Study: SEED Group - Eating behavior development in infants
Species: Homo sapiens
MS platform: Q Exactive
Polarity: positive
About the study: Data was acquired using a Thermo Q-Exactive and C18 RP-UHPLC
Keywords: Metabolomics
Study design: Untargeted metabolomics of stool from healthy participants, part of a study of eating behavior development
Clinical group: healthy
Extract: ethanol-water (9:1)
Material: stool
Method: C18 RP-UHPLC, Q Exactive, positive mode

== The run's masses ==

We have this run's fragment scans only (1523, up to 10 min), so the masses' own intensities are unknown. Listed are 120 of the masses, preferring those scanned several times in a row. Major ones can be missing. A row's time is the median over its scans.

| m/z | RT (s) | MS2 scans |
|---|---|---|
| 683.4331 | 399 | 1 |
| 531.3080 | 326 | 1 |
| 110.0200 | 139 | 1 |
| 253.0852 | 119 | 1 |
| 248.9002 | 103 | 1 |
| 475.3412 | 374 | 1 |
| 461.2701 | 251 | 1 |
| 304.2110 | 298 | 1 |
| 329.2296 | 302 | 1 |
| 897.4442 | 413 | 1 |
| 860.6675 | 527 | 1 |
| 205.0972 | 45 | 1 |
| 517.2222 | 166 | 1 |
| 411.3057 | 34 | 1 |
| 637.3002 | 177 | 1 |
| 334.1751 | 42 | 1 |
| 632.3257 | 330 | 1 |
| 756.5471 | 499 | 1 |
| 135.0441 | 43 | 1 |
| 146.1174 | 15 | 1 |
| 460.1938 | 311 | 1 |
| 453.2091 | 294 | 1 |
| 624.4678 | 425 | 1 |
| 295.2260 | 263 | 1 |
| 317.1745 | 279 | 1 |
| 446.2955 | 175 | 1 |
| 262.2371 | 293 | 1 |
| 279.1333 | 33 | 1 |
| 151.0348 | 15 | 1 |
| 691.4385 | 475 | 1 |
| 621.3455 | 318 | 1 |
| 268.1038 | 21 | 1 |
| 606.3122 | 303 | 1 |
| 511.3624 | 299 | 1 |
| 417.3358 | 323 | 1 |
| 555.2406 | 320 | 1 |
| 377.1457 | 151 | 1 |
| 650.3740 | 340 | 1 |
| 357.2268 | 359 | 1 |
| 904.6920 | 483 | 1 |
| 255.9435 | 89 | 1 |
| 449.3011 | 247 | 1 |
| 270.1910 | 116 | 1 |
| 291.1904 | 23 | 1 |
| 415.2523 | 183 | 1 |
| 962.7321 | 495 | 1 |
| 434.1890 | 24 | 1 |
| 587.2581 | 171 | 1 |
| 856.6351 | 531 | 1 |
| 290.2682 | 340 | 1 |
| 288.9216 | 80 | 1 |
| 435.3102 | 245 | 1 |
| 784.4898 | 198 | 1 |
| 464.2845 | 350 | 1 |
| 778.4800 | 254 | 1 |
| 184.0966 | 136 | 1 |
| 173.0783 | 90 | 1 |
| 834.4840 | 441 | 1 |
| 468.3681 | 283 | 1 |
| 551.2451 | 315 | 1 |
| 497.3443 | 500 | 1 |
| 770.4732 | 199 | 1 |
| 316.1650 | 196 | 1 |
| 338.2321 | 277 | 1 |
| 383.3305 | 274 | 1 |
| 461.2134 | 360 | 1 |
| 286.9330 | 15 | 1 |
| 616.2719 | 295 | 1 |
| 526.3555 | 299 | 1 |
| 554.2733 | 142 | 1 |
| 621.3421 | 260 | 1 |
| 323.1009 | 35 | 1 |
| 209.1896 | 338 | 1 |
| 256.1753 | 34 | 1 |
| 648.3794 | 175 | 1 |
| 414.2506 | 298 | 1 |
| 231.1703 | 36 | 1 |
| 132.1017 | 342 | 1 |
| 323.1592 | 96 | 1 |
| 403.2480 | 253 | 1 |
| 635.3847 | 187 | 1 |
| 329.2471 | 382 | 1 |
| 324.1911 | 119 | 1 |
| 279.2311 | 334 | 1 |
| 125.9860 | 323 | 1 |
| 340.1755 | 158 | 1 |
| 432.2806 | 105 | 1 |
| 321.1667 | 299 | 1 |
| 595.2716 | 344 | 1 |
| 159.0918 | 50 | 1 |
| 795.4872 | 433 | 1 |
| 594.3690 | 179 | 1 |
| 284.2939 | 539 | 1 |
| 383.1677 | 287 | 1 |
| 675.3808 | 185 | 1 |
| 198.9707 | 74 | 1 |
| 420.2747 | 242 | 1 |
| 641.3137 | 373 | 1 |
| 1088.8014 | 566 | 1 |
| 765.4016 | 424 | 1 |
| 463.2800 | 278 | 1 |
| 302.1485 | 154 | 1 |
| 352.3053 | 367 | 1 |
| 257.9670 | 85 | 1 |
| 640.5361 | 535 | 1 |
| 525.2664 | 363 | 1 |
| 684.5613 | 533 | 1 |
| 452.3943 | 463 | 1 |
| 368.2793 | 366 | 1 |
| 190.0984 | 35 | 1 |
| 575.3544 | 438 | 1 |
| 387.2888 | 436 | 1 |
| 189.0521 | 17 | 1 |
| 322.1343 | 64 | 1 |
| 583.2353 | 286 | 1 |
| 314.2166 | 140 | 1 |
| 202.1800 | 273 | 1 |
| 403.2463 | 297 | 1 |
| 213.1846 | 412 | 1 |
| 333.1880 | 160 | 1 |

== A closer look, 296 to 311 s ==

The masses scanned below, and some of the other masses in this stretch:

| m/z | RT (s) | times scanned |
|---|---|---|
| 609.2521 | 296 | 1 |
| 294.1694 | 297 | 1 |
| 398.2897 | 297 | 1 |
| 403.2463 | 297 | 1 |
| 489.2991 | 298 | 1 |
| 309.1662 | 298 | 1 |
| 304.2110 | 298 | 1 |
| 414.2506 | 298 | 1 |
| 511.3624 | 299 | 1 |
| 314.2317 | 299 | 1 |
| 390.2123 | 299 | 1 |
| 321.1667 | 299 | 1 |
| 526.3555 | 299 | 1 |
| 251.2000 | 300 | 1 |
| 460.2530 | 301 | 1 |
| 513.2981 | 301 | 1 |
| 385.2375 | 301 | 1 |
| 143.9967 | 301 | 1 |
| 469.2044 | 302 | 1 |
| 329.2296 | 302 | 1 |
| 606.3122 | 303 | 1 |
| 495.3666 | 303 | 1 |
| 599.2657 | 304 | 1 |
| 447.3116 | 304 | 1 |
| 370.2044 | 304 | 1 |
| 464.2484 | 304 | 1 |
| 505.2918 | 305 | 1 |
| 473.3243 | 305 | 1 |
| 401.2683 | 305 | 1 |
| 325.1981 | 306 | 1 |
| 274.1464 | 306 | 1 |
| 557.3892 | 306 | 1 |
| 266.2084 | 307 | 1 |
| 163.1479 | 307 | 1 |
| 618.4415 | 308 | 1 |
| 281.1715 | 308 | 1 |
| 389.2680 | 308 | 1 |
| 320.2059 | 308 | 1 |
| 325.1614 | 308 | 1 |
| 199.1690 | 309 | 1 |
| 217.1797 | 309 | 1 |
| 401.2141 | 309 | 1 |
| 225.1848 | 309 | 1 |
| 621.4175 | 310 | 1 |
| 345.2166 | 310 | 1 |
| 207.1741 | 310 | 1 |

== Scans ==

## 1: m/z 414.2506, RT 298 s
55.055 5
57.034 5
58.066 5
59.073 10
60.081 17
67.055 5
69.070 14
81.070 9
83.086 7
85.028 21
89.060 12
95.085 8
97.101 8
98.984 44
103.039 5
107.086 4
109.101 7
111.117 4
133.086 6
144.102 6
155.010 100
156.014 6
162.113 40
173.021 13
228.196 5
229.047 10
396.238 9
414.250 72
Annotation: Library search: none. Formula: undetermined. Low-mass fragments fit 162.113 C7H16NO3+, 89.060 C4H9O2+, 85.028 C4H5O2+, 69.070 C5H9+, 60.081 C3H10N+. Possible markers: 85.028 (the acylcarnitine marker).

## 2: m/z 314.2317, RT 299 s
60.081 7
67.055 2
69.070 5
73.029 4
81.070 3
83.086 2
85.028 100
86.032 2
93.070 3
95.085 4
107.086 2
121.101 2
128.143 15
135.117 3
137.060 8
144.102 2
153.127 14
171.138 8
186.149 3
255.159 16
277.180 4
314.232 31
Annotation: Peaks explained: 255.159 C14H23O4+, 128.143 C8H18N+, 85.028 C4H5O2+. Lipid: CAR 10:1 (C17H31NO4, [M+H]+).

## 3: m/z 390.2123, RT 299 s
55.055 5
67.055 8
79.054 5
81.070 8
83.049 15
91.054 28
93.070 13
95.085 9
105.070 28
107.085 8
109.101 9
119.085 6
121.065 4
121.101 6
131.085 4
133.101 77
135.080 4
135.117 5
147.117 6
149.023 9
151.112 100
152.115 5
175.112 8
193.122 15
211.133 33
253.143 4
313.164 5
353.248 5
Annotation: Likely formula C18H28O8 ([M+NH4]+, ion C18H32NO8+). Class: Carboxylic acids and derivatives.

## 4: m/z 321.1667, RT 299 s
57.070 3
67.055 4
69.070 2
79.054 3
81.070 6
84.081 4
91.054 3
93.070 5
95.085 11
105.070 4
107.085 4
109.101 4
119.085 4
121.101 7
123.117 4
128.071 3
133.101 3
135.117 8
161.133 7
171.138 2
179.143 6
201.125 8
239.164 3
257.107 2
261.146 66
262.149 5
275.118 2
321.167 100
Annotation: Likely formula C16H26O5 ([M+Na]+, ion C16H26NaO5+).

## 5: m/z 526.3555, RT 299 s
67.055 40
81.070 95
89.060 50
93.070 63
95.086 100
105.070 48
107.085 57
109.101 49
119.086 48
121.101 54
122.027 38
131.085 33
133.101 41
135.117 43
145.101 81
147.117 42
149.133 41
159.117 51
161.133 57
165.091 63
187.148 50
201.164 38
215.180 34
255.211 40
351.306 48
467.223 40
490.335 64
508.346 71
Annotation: Peaks explained: 508.346 C29H50NO4S+, 490.335 C29H48NO3S+, 145.101 C11H13+, 95.086 C7H11+, 93.070 C7H9+, 81.070 C6H9+. Likely formula C29H51NO5S ([M+H]+, ion C29H52NO5S+). Class: Steroids and steroid derivatives.

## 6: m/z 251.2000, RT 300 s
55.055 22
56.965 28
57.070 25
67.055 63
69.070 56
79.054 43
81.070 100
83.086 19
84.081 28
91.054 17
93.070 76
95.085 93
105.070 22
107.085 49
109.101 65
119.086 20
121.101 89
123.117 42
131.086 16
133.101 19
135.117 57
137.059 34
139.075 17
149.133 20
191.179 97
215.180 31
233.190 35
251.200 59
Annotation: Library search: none. Formula: undetermined. Neutral losses: H2O to 233.190, 2 H2O to 215.180, C2H4O2 to 191.179. Low-mass fragments fit 121.101 C9H13+, 109.101 C8H13+, 95.085 C7H11+, 93.070 C7H9+, 81.070 C6H9+.

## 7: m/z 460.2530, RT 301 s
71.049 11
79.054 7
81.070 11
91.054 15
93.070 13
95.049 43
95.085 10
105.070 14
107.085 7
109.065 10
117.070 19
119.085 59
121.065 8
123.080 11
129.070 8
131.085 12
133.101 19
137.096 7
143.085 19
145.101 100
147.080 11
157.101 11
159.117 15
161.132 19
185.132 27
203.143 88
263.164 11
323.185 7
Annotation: Likely formula C22H34O9 ([M+NH4]+, ion C22H38NO9+).

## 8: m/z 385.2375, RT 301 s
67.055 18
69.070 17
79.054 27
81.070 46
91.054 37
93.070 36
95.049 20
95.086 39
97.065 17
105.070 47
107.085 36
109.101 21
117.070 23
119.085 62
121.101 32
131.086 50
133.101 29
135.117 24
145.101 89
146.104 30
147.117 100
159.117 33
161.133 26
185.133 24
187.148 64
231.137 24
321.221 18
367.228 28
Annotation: Composition C24H33O4+; not identified further.

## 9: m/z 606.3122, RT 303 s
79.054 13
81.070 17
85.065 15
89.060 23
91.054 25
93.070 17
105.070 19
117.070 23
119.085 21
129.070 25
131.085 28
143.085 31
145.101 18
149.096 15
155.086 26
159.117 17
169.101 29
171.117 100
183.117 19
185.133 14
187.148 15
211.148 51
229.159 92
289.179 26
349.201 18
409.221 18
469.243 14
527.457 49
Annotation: Likely formula C28H44O13 ([M+NH4]+, ion C28H48NO13+).

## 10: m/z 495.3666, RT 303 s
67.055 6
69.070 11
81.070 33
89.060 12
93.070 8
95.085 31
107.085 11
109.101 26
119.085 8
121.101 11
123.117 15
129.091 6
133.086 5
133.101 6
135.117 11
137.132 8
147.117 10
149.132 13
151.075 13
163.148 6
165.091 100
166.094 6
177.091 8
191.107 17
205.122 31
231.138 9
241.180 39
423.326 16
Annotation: Likely formula C29H50O6 ([M+H]+, ion C29H51O6+). Class: Prenol lipids.

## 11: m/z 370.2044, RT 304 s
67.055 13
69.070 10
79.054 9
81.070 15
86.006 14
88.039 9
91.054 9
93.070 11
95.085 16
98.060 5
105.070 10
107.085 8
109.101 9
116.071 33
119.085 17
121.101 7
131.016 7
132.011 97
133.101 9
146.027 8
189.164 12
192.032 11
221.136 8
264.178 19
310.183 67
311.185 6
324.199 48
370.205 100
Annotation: Likely formula C19H31NO4S ([M+H]+, ion C19H32NO4S+). Class: Carboxylic acids and derivatives.

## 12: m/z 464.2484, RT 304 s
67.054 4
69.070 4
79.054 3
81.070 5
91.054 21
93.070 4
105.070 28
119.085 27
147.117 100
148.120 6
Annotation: Assigned product ions: 147.117 C11H15+, 119.085 C9H11+, 105.070 C8H9+, 91.054 C7H7+, 81.070 C6H9+, 67.054 C5H7+. Likely formula C21H34O10 ([M+NH4]+, ion C21H38NO10+). Class: Carboxylic acids and derivatives.

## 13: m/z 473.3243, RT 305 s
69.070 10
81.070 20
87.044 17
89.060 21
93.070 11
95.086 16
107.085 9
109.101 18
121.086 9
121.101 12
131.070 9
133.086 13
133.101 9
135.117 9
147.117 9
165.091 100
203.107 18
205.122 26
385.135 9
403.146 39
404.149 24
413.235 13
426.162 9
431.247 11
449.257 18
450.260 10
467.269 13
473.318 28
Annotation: Likely formula C29H44O5 ([M+H]+, ion C29H45O5+).

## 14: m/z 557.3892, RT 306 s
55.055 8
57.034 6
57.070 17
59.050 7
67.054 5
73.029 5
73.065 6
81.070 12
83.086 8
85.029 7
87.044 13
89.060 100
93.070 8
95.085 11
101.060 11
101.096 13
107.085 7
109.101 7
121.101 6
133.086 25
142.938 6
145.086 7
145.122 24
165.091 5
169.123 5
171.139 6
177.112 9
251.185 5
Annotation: Ion formula probably C27H57O11+.
Ranked candidates for C27H56O11 [M+H]+: CCCCCCCOCCOCCOCCOCCOCCOCCOCCOCCOCCOCCO, p=0.21; none of these, p=0.79

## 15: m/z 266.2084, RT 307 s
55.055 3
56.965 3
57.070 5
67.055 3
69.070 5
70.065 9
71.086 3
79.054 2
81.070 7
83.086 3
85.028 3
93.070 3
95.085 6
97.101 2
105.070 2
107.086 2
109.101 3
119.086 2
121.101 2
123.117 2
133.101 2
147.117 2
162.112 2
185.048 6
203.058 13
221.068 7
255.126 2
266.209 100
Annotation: Composition C14H29NNaO2+; not identified further. Class: Carboxylic acids and derivatives. This ion alone may not settle the call.

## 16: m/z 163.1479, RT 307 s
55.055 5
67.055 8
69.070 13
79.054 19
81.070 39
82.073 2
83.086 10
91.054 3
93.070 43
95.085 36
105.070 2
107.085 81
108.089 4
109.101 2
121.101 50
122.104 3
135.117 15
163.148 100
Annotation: Composition C12H19+; not identified further.

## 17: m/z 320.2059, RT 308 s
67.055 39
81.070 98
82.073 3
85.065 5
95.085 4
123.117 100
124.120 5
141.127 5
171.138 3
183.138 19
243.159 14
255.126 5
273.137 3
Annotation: Peaks explained: 123.117 C9H15+, 81.070 C6H9+, 67.055 C5H7+. Likely formula C15H26O6 ([M+NH4]+, ion C15H30NO6+).
Ranked candidates for C15H26O6 [M+NH4]+: 2,2-bis(acetyloxymethyl)heptyl acetate, CCCCCC(COC(C)=O)(COC(C)=O)COC(C)=O, p=0.32; (6,7-diacetyloxy-5-ethylheptyl) acetate, CCC(CCCCOC(C)=O)C(COC(C)=O)OC(C)=O, p=0.04; CCCCCCC(OC(C)=O)C(COC(C)=O)OC(C)=O (in silico), p=0.04; none of these, p=0.60

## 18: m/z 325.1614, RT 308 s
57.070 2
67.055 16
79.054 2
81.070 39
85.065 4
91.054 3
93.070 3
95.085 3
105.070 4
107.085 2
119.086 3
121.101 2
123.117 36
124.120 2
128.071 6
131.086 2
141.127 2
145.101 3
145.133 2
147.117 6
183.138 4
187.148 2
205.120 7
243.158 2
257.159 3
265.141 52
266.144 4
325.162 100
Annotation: Appears at about the same time as scan 17, and the two masses fit one molecule, C15H26O6, as [M+NH4]+ there and [M+Na]+ here. The ion is then C15H26NaO6+.
Ranked candidates for C15H26O6 [M+Na]+: (3,6-diacetyloxy-2,4-dimethylheptyl) acetate, CC(=O)OCC(C)C(OC(C)=O)C(C)CC(C)OC(C)=O, p=0.05; [(3R,4S,6R)-4,6-diacetyloxy-7-methyloctan-3-yl] acetate, CCC(OC(C)=O)C(CC(OC(C)=O)C(C)C)OC(C)=O, p=0.04; CCCCCC(OC(C)=O)C(CCOC(C)=O)OC(C)=O (in silico), p=0.03; none of these, p=0.88

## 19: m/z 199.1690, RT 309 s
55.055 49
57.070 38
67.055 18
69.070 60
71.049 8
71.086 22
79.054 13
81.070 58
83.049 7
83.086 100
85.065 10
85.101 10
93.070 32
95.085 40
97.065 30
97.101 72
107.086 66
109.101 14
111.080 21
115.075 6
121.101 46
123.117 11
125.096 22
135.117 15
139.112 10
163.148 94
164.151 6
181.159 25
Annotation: Composition C12H23O2+; not identified further.
Ranked candidates: 5-Dodecanolide, CCCCCCCC1CCCC(=O)O1 as [M+H]+, p=0.09; 3-hydroxylauric acid, CCCCCCCCCC(O)CC(=O)O as [M+H-H2O]+, p=0.06; 12-Hydroxy lauric acid, O=C(O)CCCCCCCCCCCO as [M+H-H2O]+, p=0.04; none of these, p=0.81

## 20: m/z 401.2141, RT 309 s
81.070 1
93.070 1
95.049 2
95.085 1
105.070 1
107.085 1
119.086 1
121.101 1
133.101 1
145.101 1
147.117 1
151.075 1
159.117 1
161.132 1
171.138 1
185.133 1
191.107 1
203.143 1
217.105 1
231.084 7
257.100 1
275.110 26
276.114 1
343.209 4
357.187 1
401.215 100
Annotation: Likely formula C18H34O8 ([M+Na]+, ion C18H34NaO8+). Class: Carboxylic acids and derivatives.
Ranked candidates for C18H34O8 [M+Na]+: CCCCCCCC(=O)OCCOCCOCCOCCOCC(=O)O, p=0.48; CCCCC(CC)C(=O)OCCOCCOCCOCCOCC(=O)O, p=0.25; none of these, p=0.27

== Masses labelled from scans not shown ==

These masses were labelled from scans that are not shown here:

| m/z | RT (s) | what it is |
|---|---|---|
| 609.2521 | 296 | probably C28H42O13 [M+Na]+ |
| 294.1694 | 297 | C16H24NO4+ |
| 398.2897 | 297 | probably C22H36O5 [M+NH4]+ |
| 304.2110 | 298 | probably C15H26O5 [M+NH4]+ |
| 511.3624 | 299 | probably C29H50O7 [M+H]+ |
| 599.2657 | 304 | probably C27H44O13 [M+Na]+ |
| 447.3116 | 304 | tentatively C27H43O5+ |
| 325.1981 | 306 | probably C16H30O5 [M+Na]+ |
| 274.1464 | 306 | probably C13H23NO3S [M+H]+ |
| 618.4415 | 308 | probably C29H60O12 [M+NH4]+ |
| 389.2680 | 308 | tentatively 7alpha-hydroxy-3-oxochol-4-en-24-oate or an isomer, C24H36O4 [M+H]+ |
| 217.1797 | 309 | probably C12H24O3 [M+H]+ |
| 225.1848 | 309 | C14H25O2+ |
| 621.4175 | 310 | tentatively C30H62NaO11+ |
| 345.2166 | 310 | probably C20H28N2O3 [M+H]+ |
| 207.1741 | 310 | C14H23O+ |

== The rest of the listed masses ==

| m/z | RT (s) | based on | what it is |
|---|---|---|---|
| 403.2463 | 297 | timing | probably [M+Na]+ of the molecule that gives 398.2897 (C22H36O5) |
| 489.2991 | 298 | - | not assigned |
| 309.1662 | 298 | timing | probably [M+Na]+ of the molecule that gives 304.2110 (C15H26O5) |
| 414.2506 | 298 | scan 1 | not assigned |
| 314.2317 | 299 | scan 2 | CAR 10:1, C17H31NO4 [M+H]+ |
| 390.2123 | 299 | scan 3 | probably C18H28O8 [M+NH4]+ |
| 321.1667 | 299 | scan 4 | probably C16H26O5 [M+Na]+ |
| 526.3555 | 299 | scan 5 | probably C29H51NO5S [M+H]+ |
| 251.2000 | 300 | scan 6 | not assigned |
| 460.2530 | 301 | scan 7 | probably C22H34O9 [M+NH4]+ |
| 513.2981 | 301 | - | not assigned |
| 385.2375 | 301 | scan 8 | C24H33O4+ |
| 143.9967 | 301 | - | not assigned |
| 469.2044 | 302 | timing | probably [M+Na]+ of the molecule that gives 464.2484 (C21H34O10) |
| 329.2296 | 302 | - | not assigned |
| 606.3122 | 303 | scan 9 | probably C28H44O13 [M+NH4]+ |
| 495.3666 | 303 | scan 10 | probably C29H50O6 [M+H]+ |
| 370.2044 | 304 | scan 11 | probably C19H31NO4S [M+H]+ |
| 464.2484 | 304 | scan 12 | probably C21H34O10 [M+NH4]+ |
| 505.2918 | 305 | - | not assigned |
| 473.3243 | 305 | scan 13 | probably C29H44O5 [M+H]+ |
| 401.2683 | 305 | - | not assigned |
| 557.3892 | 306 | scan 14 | tentatively C27H57O11+ |
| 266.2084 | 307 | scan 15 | probably C14H29NNaO2+ |
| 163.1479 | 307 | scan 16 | C12H19+ |
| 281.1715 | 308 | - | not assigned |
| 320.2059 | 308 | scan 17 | probably C15H26O6 [M+NH4]+ |
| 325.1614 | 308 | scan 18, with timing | probably [M+Na]+ of the molecule that gives 320.2059 (C15H26O6) |
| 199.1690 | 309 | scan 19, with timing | probably [M+H-H2O]+ of the molecule that gives 217.1797 (C12H24O3) |
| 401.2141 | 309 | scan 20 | probably C18H34O8 [M+Na]+ |

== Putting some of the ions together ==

- At 297 s, 2 masses probably come from one molecule, C22H36O5: 398.2897 [M+NH4]+ and 403.2463 [M+Na]+.
- At 298 s, 2 masses probably come from one molecule, C15H26O5: 304.2110 [M+NH4]+ and 309.1662 [M+Na]+.
- At 304 s, 2 masses probably come from one molecule, C21H34O10: 464.2484 [M+NH4]+ and 469.2044 [M+Na]+.
- At 308 s, 2 masses probably come from one molecule, C15H26O6: 320.2059 [M+NH4]+ and 325.1614 [M+Na]+.
- At 309 s, 2 masses probably come from one molecule, C12H24O3: 217.1797 [M+H]+ and 199.1690 [M+H-H2O]+.